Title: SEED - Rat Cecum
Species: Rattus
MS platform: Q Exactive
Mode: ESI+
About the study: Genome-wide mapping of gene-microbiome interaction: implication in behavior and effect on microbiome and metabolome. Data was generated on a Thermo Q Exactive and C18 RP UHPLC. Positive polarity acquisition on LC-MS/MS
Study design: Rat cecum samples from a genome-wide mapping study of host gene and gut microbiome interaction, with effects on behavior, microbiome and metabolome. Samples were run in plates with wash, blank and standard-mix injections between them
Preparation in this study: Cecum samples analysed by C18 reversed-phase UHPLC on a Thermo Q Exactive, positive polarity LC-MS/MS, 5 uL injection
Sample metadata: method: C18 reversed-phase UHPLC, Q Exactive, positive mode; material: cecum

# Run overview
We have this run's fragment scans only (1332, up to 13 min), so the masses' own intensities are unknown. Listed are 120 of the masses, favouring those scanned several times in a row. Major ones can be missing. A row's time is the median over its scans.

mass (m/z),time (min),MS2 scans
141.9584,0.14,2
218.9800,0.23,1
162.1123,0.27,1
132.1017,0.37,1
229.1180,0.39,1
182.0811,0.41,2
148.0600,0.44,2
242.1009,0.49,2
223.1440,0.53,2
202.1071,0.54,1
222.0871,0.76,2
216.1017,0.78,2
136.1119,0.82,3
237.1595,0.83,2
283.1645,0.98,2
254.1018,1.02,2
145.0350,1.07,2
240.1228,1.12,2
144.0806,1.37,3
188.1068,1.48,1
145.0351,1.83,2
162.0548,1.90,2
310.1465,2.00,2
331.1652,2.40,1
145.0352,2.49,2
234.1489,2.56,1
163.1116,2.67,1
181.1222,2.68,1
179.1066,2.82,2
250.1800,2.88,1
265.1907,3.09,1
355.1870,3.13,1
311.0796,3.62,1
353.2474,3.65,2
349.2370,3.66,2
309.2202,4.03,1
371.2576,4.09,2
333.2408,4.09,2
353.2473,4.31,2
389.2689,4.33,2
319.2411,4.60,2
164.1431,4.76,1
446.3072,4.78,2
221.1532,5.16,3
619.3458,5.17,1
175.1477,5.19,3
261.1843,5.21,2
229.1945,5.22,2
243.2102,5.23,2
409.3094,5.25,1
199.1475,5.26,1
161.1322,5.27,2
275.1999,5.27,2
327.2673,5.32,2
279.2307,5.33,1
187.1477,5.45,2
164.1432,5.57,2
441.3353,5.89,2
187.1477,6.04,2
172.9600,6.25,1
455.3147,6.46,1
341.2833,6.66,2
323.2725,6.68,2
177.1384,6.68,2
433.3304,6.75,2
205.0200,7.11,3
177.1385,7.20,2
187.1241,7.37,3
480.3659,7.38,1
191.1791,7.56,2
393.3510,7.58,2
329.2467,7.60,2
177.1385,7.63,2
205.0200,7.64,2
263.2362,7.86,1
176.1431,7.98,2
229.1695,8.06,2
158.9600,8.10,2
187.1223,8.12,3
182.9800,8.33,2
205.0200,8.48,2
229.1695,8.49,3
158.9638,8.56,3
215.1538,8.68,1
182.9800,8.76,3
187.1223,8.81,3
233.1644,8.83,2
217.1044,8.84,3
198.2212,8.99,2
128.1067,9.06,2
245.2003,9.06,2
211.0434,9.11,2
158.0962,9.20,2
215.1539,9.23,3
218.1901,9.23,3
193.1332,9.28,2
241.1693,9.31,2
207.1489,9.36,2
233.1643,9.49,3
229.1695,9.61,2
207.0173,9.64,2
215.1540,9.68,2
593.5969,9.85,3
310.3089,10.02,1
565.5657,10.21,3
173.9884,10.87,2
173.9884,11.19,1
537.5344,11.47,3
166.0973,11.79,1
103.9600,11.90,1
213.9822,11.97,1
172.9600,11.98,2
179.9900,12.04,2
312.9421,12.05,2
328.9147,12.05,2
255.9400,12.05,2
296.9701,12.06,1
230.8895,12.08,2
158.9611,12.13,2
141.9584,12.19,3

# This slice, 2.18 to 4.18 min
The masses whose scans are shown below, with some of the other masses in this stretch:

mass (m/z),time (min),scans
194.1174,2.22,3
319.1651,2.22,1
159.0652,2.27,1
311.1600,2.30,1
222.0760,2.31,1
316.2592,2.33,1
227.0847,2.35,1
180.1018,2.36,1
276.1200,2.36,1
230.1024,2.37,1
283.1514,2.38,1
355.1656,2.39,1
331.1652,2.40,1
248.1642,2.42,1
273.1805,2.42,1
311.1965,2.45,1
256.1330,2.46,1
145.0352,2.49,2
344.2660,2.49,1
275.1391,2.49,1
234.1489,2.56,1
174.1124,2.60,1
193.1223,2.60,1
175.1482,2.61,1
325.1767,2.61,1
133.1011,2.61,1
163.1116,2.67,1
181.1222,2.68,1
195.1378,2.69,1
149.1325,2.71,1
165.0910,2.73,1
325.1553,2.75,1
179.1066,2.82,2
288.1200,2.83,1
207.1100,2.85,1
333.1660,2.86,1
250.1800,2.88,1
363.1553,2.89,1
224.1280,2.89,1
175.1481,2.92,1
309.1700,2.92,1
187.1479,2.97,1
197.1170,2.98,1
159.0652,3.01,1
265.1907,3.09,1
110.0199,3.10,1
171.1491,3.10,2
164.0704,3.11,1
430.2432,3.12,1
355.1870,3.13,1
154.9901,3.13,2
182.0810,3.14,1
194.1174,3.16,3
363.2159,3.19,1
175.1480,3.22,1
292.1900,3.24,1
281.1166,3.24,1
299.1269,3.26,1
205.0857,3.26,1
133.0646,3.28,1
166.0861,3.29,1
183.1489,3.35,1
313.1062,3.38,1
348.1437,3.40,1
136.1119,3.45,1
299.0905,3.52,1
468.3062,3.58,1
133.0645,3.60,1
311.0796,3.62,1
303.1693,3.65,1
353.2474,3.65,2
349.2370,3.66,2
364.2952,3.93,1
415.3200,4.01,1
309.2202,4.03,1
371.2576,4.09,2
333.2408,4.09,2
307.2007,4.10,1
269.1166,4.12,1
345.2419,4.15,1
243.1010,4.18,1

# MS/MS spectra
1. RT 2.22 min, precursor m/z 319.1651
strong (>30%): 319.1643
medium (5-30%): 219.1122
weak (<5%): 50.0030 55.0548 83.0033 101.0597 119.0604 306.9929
Likely formula C17H22N2O4 ([M+H]+, ion C17H23N2O4+). This scan alone may not settle the call.
Peak assignments: 50.0030 C3N+; 55.0548 C4H7+; 101.0597 C5H9O2+; 119.0604 C7H7N2+; 219.1122 C12H15N2O2+ loss of C5H8O2; 319.1643 C17H23N2O4+ (precursor)

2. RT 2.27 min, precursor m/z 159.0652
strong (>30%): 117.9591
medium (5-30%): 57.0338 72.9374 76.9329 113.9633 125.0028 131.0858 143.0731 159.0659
Ion formula probably C7H11O4+. This scan alone may not settle the call.

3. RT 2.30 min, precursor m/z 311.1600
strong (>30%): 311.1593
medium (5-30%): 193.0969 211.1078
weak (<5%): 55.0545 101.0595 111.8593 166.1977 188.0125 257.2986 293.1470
Ion formula probably C15H23N2O5+.
Chance of each structure for C15H22N2O5 [M+H]+: 5-[[3-(4-carboxybutoxy)-2-pyridinyl]amino]pentanoic acid, O=C(O)CCCCNc1ncccc1OCCCCC(=O)O (0.31); O=C(O)CCCCN(CCCCC(=O)O)c1ncccc1O (in silico) (0.03); other (0.66)
Peak assignments: 55.0545 C4H7+; 101.0595 C5H9O2+; 193.0969 C10H13N2O2+ loss of C5H10O3; 211.1078 C10H15N2O3+ loss of C5H8O2; 311.1593 C15H23N2O5+ (precursor)

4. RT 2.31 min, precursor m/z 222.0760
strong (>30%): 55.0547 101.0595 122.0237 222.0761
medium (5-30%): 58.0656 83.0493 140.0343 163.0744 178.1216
Ion formula probably C11H12NO4+. This scan alone may not settle the call.
Peak assignments: 55.0547 C4H7+ loss of C7H5NO4; 58.0656 C3H8N+ loss of C8H4O4; 83.0493 C5H7O+ loss of C6H5NO3; 101.0595 C5H9O2+ loss of C6H3NO2; 122.0237 C6H4NO2+ loss of C5H8O2; 140.0343 C6H6NO3+ loss of C5H6O; 163.0744 C10H11O2+ loss of CHNO2; 222.0761 C11H12NO4+ (precursor)

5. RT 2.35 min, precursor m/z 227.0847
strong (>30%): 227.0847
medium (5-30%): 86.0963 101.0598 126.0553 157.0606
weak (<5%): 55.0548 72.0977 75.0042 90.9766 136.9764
Ion formula probably C10H15N2O2S+. The call may need more than this one scan.
Peak assignments: 55.0548 C4H7+ loss of C6H8N2O2S; 86.0963 C5H12N+ loss of C5H3NO2S; 101.0598 C5H9O2+ loss of C5H6N2S; 126.0553 C6H8NO2+ loss of C4H7NS; 227.0847 C10H15N2O2S+ (precursor)

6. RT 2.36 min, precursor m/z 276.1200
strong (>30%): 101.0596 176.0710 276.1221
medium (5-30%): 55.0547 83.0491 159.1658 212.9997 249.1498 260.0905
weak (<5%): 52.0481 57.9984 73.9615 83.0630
Likely formula C15H17NO4 ([M+H]+, ion C15H18NO4+).
Peak assignments: 55.0547 C4H7+; 83.0491 C5H7O+ loss of C10H11NO3; 101.0596 C5H9O2+ loss of C10H9NO2; 176.0710 C10H10NO2+ loss of C5H8O2; 260.0905 C14H14NO4+ loss of CH4; 276.1221 C15H18NO4+ (precursor)

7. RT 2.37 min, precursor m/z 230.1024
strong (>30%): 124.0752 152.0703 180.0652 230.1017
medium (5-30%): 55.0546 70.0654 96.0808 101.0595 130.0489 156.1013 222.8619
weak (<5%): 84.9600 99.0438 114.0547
Ion formula probably C10H16NO5+.
Chance of each structure for C10H15NO5 [M+H]+: COC(=O)C=CC(=O)NC(C(=O)O)C(C)C (0.16); other (0.84)
Peak assignments: 55.0546 C4H7+ loss of C6H9NO5; 70.0654 C4H8N+ loss of C6H8O5; 96.0808 C6H10N+ loss of C4H6O5; 99.0438 C5H7O2+ loss of C5H9NO3; 101.0595 C5H9O2+ loss of C5H7NO3; 114.0547 C5H8NO2+ loss of C5H8O3; 124.0752 C7H10NO+ loss of C3H6O4; 130.0489 C5H8NO3+ loss of C5H8O2; 152.0703 C8H10NO2+ loss of C2H6O3; 156.1013 C8H14NO2+ loss of C2H2O3; 180.0652 C9H10NO3+; 230.1017 C10H16NO5+ (precursor)

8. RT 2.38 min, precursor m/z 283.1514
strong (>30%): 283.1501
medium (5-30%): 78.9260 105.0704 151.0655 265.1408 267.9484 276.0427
Ion formula probably C13H24NaO5+.

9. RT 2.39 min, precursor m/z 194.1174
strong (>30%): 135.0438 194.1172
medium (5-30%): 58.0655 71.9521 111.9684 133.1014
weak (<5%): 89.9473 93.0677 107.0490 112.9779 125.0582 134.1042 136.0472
Tentatively (4-carboxyphenyl)methyl-trimethylazanium, C[N+](C)(C)Cc1ccc(C(=O)O)cc1 (C11H16NO2, [M]+).
Chance of each structure for C11H16NO2 [M]+: (4-carboxyphenyl)methyl-trimethylazanium, C[N+](C)(C)Cc1ccc(C(=O)O)cc1 (0.56); (3-carboxyphenyl)methyl-trimethylazanium, C[N+](C)(C)Cc1cccc(C(=O)O)c1 (0.06); other (0.38)
Peak assignments: 58.0655 C3H8N+ loss of C8H8O2; 133.1014 C10H13+ loss of CH3NO2; 135.0438 C8H7O2+ loss of C3H9N; 194.1172 C11H16NO2+ (precursor)

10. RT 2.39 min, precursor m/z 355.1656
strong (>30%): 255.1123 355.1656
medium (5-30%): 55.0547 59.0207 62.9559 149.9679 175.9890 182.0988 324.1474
Small ions: 55.0547 C4H7+. Ranked ion formulas (unconfirmed): C20H23N2O4+, score 0.12. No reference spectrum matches.

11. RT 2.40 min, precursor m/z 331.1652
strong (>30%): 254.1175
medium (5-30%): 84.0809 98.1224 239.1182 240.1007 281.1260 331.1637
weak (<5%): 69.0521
Ion formula probably C18H23N2O4+.
Peak assignments: 84.0809 C5H10N+; 239.1182 C15H15N2O+ loss of C3H8O3; 240.1007 C15H14NO2+ loss of C3H9NO2; 254.1175 C16H16NO2+ loss of C2H7NO2; 331.1637 C18H23N2O4+ (precursor)

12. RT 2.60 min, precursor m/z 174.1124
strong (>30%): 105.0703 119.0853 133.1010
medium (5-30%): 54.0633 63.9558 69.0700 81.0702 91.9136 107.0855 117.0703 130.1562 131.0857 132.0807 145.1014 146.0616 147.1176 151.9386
Ion formula probably C8H16NO3+. This scan alone may not settle the call. Much of the strong signal is not assigned to this ion.

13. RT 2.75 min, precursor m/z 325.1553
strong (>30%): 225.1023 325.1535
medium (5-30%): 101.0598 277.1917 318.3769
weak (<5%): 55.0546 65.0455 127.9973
Small ions: 101.0598 C5H9O2+, 55.0546 C4H7+. Formula: undetermined. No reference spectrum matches.

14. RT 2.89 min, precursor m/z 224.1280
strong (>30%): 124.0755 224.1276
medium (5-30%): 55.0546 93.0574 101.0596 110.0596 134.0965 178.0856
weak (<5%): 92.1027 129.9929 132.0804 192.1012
The ion is C12H18NO3+.
Peak assignments: 55.0546 C4H7+ loss of C8H11NO3; 101.0596 C5H9O2+ loss of C7H9NO; 110.0596 C6H8NO+ loss of C6H10O2; 124.0755 C7H10NO+ loss of C5H8O2; 132.0804 C9H10N+ loss of C3H8O3; 134.0965 C9H12N+ loss of C3H6O3; 178.0856 C10H12NO2+ loss of C2H6O; 192.1012 C11H14NO2+ loss of CH4O; 224.1276 C12H18NO3+ (precursor)

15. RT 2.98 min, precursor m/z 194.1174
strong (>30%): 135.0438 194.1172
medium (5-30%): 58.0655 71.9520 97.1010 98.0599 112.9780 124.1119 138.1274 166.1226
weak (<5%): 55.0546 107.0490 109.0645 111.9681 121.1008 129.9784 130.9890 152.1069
Tentatively (4-carboxyphenyl)methyl-trimethylazanium, C[N+](C)(C)Cc1ccc(C(=O)O)cc1 (C11H16NO2, [M]+).
Chance of each structure for C11H16NO2 [M]+: (4-carboxyphenyl)methyl-trimethylazanium, C[N+](C)(C)Cc1ccc(C(=O)O)cc1 (0.52); (3-carboxyphenyl)methyl-trimethylazanium, C[N+](C)(C)Cc1cccc(C(=O)O)c1 (0.06); other (0.42)
Peak assignments: 55.0546 C4H7+ loss of C7H9NO2; 58.0655 C3H8N+ loss of C8H8O2; 97.1010 C7H13+ loss of C4H3NO2; 98.0599 C5H8NO+ loss of C6H8O; 124.1119 C8H14N+ loss of C3H2O2; 135.0438 C8H7O2+ loss of C3H9N; 138.1274 C9H16N+ loss of C2O2; 152.1069 C9H14NO+ loss of C2H2O; 166.1226 C10H16NO+ loss of CO; 194.1172 C11H16NO2+ (precursor)

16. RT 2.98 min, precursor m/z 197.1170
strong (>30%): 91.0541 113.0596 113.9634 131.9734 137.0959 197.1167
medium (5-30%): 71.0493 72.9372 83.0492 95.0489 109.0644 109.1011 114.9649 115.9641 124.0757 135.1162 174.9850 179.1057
The ion is C11H17O3+.
Peak assignments: 71.0493 C4H7O+ loss of C7H10O2; 83.0492 C5H7O+ loss of C6H10O2; 91.0541 C7H7+ loss of C4H10O3; 95.0489 C6H7O+ loss of C5H10O2; 109.0644 C7H9O+ loss of C4H8O2; 109.1011 C8H13+ loss of C3H4O3; 113.0596 C6H9O2+ loss of C5H8O; 135.1162 C10H15+ loss of CH2O3; 137.0959 C9H13O+ loss of C2H4O2; 179.1057 C11H15O2+ loss of H2O; 197.1167 C11H17O3+ (precursor)

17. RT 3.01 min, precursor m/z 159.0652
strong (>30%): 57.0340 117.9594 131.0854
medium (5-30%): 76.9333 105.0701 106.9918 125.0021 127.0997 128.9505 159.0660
Ion formula probably C7H11O4+. This scan alone may not settle the call.

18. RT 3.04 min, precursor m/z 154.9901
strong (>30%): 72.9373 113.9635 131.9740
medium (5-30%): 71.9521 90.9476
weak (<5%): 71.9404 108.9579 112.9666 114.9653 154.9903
Reads as inorganic or metal-containing ion.

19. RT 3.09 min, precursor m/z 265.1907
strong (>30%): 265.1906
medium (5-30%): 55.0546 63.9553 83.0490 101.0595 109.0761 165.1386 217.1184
Ion formula probably C15H25N2O2+.
Peak assignments: 55.0546 C4H7+; 83.0490 C5H7O+ loss of C10H18N2O; 101.0595 C5H9O2+ loss of C10H16N2; 109.0761 C6H9N2+ loss of C9H16O2; 165.1386 C10H17N2+ loss of C5H8O2; 265.1906 C15H25N2O2+ (precursor)

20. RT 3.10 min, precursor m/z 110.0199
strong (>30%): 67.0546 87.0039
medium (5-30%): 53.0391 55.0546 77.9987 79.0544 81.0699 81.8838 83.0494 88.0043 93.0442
Reads as inorganic or metal-containing ion. This scan alone may not settle the call.

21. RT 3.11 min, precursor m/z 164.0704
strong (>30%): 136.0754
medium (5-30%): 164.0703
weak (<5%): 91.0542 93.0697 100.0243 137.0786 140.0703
The ion is C9H10NO2+. This scan alone may not settle the call.
Peak assignments: 136.0754 C8H10NO+ loss of CO; 164.0703 C9H10NO2+ (precursor)

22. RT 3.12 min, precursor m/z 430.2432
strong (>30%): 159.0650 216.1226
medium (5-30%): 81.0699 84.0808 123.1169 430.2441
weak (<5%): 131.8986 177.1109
Likely COC(=O)CCC(=O)OCCN1C(C)(C)CC(OC(=O)CCC(=O)OC)CC1(C)C (C21H35NO8, [M+H]+).
Chance of each structure for C21H35NO8 [M+H]+: COC(=O)CCC(=O)OCCN1C(C)(C)CC(OC(=O)CCC(=O)OC)CC1(C)C (0.76); other (0.24)
Peak assignments: 81.0699 C6H9+; 84.0808 C5H10N+ tetrahydropyridinium (piperidine type); 123.1169 C9H15+; 159.0650 C7H11O4+ from *CCOC(=O)CCC(=O)OC; 216.1226 C10H18NO4+; 430.2441 C21H36NO8+ (precursor)

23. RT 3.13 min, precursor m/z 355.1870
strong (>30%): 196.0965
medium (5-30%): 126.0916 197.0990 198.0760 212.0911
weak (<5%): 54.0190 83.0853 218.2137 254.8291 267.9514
Ion formula probably C20H28NaO4+. Another ion of the same compound would help confirm this. Much of the strong signal is not assigned to this ion.

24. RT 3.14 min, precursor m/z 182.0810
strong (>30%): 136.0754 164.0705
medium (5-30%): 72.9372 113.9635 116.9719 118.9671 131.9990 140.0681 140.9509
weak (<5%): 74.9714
Likely formula C9H11NO3 ([M+H]+, ion C9H12NO3+).
Chance of each structure for C9H11NO3 [M+H]+: Tyrosine, NC(Cc1ccc(O)cc1)C(=O)O (0.13); other (0.87)
Peak assignments: 136.0754 C8H10NO+ loss of CH2O2; 164.0705 C9H10NO2+ loss of H2O

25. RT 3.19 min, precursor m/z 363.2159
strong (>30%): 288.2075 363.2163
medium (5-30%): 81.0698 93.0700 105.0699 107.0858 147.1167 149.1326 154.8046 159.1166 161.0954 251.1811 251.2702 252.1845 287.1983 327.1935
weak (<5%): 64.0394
Ion formula probably C21H31O5+.
Chance of each structure for C21H30O5 [M+H]+: CC(=O)OC1CCC2(C)C(CCC3C2CCC2(C)OC(=O)C=CC32O)C1 (0.10); 5beta-Dihydroaldosterone, CC12CCC(=O)CC1CCC1C2C(O)CC2(C=O)C(C(=O)CO)CCC12 (0.10); CC(=O)C1CCC2C3CCC4=CC(=O)C(O)(O)C(O)C4(C)C3CCC12C (0.06); other (0.74)
Peak assignments: 81.0698 C6H9+; 93.0700 C7H9+; 105.0699 C8H9+; 107.0858 C8H11+; 147.1167 C11H15+; 149.1326 C11H17+; 159.1166 C12H15+; 161.0954 C11H13O+; 288.2075 C19H28O2+•; 363.2163 C21H31O5+ (precursor)

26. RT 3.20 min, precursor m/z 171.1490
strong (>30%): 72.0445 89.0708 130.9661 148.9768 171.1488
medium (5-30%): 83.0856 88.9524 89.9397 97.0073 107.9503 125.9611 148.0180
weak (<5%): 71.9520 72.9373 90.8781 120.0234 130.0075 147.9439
Ion formula probably C9H19N2O+. Much of the strong signal is not assigned to this ion.

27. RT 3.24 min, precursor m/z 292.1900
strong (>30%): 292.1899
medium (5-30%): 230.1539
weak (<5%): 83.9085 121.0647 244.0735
Likely formula C17H25NO3 ([M+H]+, ion C17H26NO3+).
Peak assignments: 121.0647 C8H9O+ loss of C9H17NO2; 230.1539 C15H20NO+ loss of C2H6O2; 292.1899 C17H26NO3+ (precursor)

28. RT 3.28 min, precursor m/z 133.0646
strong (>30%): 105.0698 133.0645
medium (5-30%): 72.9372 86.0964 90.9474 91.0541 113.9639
Neutral losses: CO to 105.0698, C2H2O to 91.0541. Small ions: 105.0698 C8H9+, 91.0541 C7H7+, 86.0964 C5H12N+. Commonly read as 91.0541 (benzyl or tropylium), 86.0964 (leucine or isoleucine immonium), though other structures fit. Formula: undetermined. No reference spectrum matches.

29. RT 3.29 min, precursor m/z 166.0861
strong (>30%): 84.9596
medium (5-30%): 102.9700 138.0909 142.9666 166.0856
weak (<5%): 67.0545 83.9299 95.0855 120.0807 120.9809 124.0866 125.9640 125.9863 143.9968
The ion is C9H12NO2+. Much of the strong signal is not assigned to this ion.

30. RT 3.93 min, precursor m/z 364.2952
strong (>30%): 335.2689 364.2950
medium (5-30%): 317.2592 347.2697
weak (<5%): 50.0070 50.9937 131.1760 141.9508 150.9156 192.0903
The ion is C21H38N3O2+.
Peak assignments: 317.2592 C20H33N2O+ loss of CH5NO; 335.2689 C20H35N2O2+ loss of CH3N; 347.2697 C21H35N2O2+ loss of NH3; 364.2950 C21H38N3O2+ (precursor)

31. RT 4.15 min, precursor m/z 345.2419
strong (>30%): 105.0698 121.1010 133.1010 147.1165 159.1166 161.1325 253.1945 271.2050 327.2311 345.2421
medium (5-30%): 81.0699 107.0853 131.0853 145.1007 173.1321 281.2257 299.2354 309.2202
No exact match. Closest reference: 9-acetyl-17-hydroxy-10,14-dimethyl-20-oxahexacyclo[11.9.0.0<2,10>.0<4,9>.0<14, 19>.0<19,21>]docosane, CC(=O)C12CCCCC1CC1C3CC4OC45CC(O)CCC5(C)C3CCC12C ([M+H]+ 387.2894), shifted by -42.0470 (-C3H6). Likely C22H32O3, observed as [M+H]+. The formula is firmer than the structure.
Peak assignments: 81.0699 C6H9+; 105.0698 C8H9+; 107.0853 C8H11+; 121.1010 C9H13+; 131.0853 C10H11+; 133.1010 C10H13+; 145.1007 C11H13+; 147.1165 C11H15+ loss of C11H18O3; 159.1166 C12H15+ loss of C10H18O3; 161.1325 C12H17+ loss of C10H16O3; 173.1321 C13H17+ loss of C9H16O3; 309.2202 C22H29O+ loss of 2 H2O; 327.2311 C22H31O2+ loss of H2O; 345.2421 C22H33O3+ (precursor)

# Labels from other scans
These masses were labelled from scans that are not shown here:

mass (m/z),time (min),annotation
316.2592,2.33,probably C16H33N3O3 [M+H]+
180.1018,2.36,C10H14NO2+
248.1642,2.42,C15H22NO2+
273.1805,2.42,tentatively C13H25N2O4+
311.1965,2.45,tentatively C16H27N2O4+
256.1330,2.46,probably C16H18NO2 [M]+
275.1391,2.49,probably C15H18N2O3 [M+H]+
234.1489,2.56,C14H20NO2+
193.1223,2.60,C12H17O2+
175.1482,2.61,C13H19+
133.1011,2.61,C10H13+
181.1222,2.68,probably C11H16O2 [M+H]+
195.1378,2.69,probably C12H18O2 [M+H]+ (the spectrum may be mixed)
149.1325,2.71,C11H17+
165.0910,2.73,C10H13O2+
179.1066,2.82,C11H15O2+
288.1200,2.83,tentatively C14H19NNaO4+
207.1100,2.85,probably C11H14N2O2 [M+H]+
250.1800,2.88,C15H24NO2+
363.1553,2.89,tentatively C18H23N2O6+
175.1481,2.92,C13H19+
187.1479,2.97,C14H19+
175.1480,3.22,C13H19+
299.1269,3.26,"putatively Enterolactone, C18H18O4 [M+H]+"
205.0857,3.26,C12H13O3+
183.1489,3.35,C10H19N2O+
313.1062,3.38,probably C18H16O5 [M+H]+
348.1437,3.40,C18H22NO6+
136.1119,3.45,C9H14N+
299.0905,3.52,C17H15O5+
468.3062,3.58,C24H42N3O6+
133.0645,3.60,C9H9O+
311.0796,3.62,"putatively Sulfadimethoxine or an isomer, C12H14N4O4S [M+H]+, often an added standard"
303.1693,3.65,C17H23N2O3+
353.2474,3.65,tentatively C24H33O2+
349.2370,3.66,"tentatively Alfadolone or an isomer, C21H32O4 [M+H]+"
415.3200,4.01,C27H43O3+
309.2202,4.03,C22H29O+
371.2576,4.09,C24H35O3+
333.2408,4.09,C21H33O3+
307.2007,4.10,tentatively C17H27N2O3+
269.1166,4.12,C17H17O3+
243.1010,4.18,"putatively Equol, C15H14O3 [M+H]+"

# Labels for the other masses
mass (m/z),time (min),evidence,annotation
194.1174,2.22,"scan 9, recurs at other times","tentatively (4-carboxyphenyl)methyl-trimethylazanium, C11H16NO2 [M]+, usually a lab contaminant (perhaps background, or a peak's tail)"
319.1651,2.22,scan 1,probably C17H22N2O4 [M+H]+
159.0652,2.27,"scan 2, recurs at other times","tentatively C7H11O4+ (perhaps background, or a peak's tail)"
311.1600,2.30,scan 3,tentatively C15H23N2O5+
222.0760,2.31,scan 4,tentatively C11H12NO4+
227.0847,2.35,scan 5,tentatively C10H15N2O2S+
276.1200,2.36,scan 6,probably C15H17NO4 [M+H]+
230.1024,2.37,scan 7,tentatively C10H16NO5+
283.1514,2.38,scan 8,tentatively C13H24NaO5+
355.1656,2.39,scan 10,unknown
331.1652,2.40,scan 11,tentatively C18H23N2O4+
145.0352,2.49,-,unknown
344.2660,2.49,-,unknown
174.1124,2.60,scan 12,tentatively C8H16NO3+ (the spectrum may be mixed)
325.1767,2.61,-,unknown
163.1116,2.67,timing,probably [M+H-H2O]+ of the molecule that gives 181.1222 (C11H16O2)
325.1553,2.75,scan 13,unknown
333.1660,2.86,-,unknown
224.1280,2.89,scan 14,C12H18NO3+
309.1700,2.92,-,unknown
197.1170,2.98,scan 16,C11H17O3+
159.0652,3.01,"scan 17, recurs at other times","tentatively C7H11O4+ (perhaps background, or a peak's tail)"
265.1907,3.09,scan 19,tentatively C15H25N2O2+
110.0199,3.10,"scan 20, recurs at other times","probably an inorganic or metal-containing ion (perhaps background, or a peak's tail)"
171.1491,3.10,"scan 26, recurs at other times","tentatively C9H19N2O+ (the spectrum may be mixed) (perhaps background, or a peak's tail)"
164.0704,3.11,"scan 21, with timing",probably [M+H-H2O]+ of the molecule that gives 182.0810 (C9H11NO3)
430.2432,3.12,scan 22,"likely COC(=O)CCC(=O)OCCN1C(C)(C)CC(OC(=O)CCC(=O)OC)CC1(C)C, C21H35NO8 [M+H]+, usually a lab contaminant"
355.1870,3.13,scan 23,tentatively C20H28NaO4+ (the spectrum may be mixed)
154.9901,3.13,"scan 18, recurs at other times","probably an inorganic or metal-containing ion (perhaps background, or a peak's tail)"
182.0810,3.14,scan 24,probably C9H11NO3 [M+H]+
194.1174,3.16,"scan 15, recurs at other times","tentatively (4-carboxyphenyl)methyl-trimethylazanium, C11H16NO2 [M]+, usually a lab contaminant (perhaps background, or a peak's tail)"
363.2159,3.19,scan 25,tentatively C21H31O5+
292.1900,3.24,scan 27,probably C17H25NO3 [M+H]+
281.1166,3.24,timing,probably [M+H-H2O]+ of the molecule that gives 299.1269 (putatively Enterolactone)
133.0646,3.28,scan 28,unknown
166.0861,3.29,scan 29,probably C9H12NO2+ (the spectrum may be mixed)
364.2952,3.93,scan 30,C21H38N3O2+
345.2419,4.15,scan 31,probably C22H32O3 [M+H]+

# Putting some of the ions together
- At 2.68 min, 2 masses probably come from one molecule, C11H16O2: 181.1222 [M+H]+ and 163.1116 [M+H-H2O]+.
- At 3.14 min, 2 masses probably come from one molecule, C9H11NO3: 182.0810 [M+H]+ and 164.0704 [M+H-H2O]+.
- At 3.26 min, 2 masses probably come from one molecule, putatively Enterolactone (C18H18O4): 299.1269 [M+H]+ and 281.1166 [M+H-H2O]+.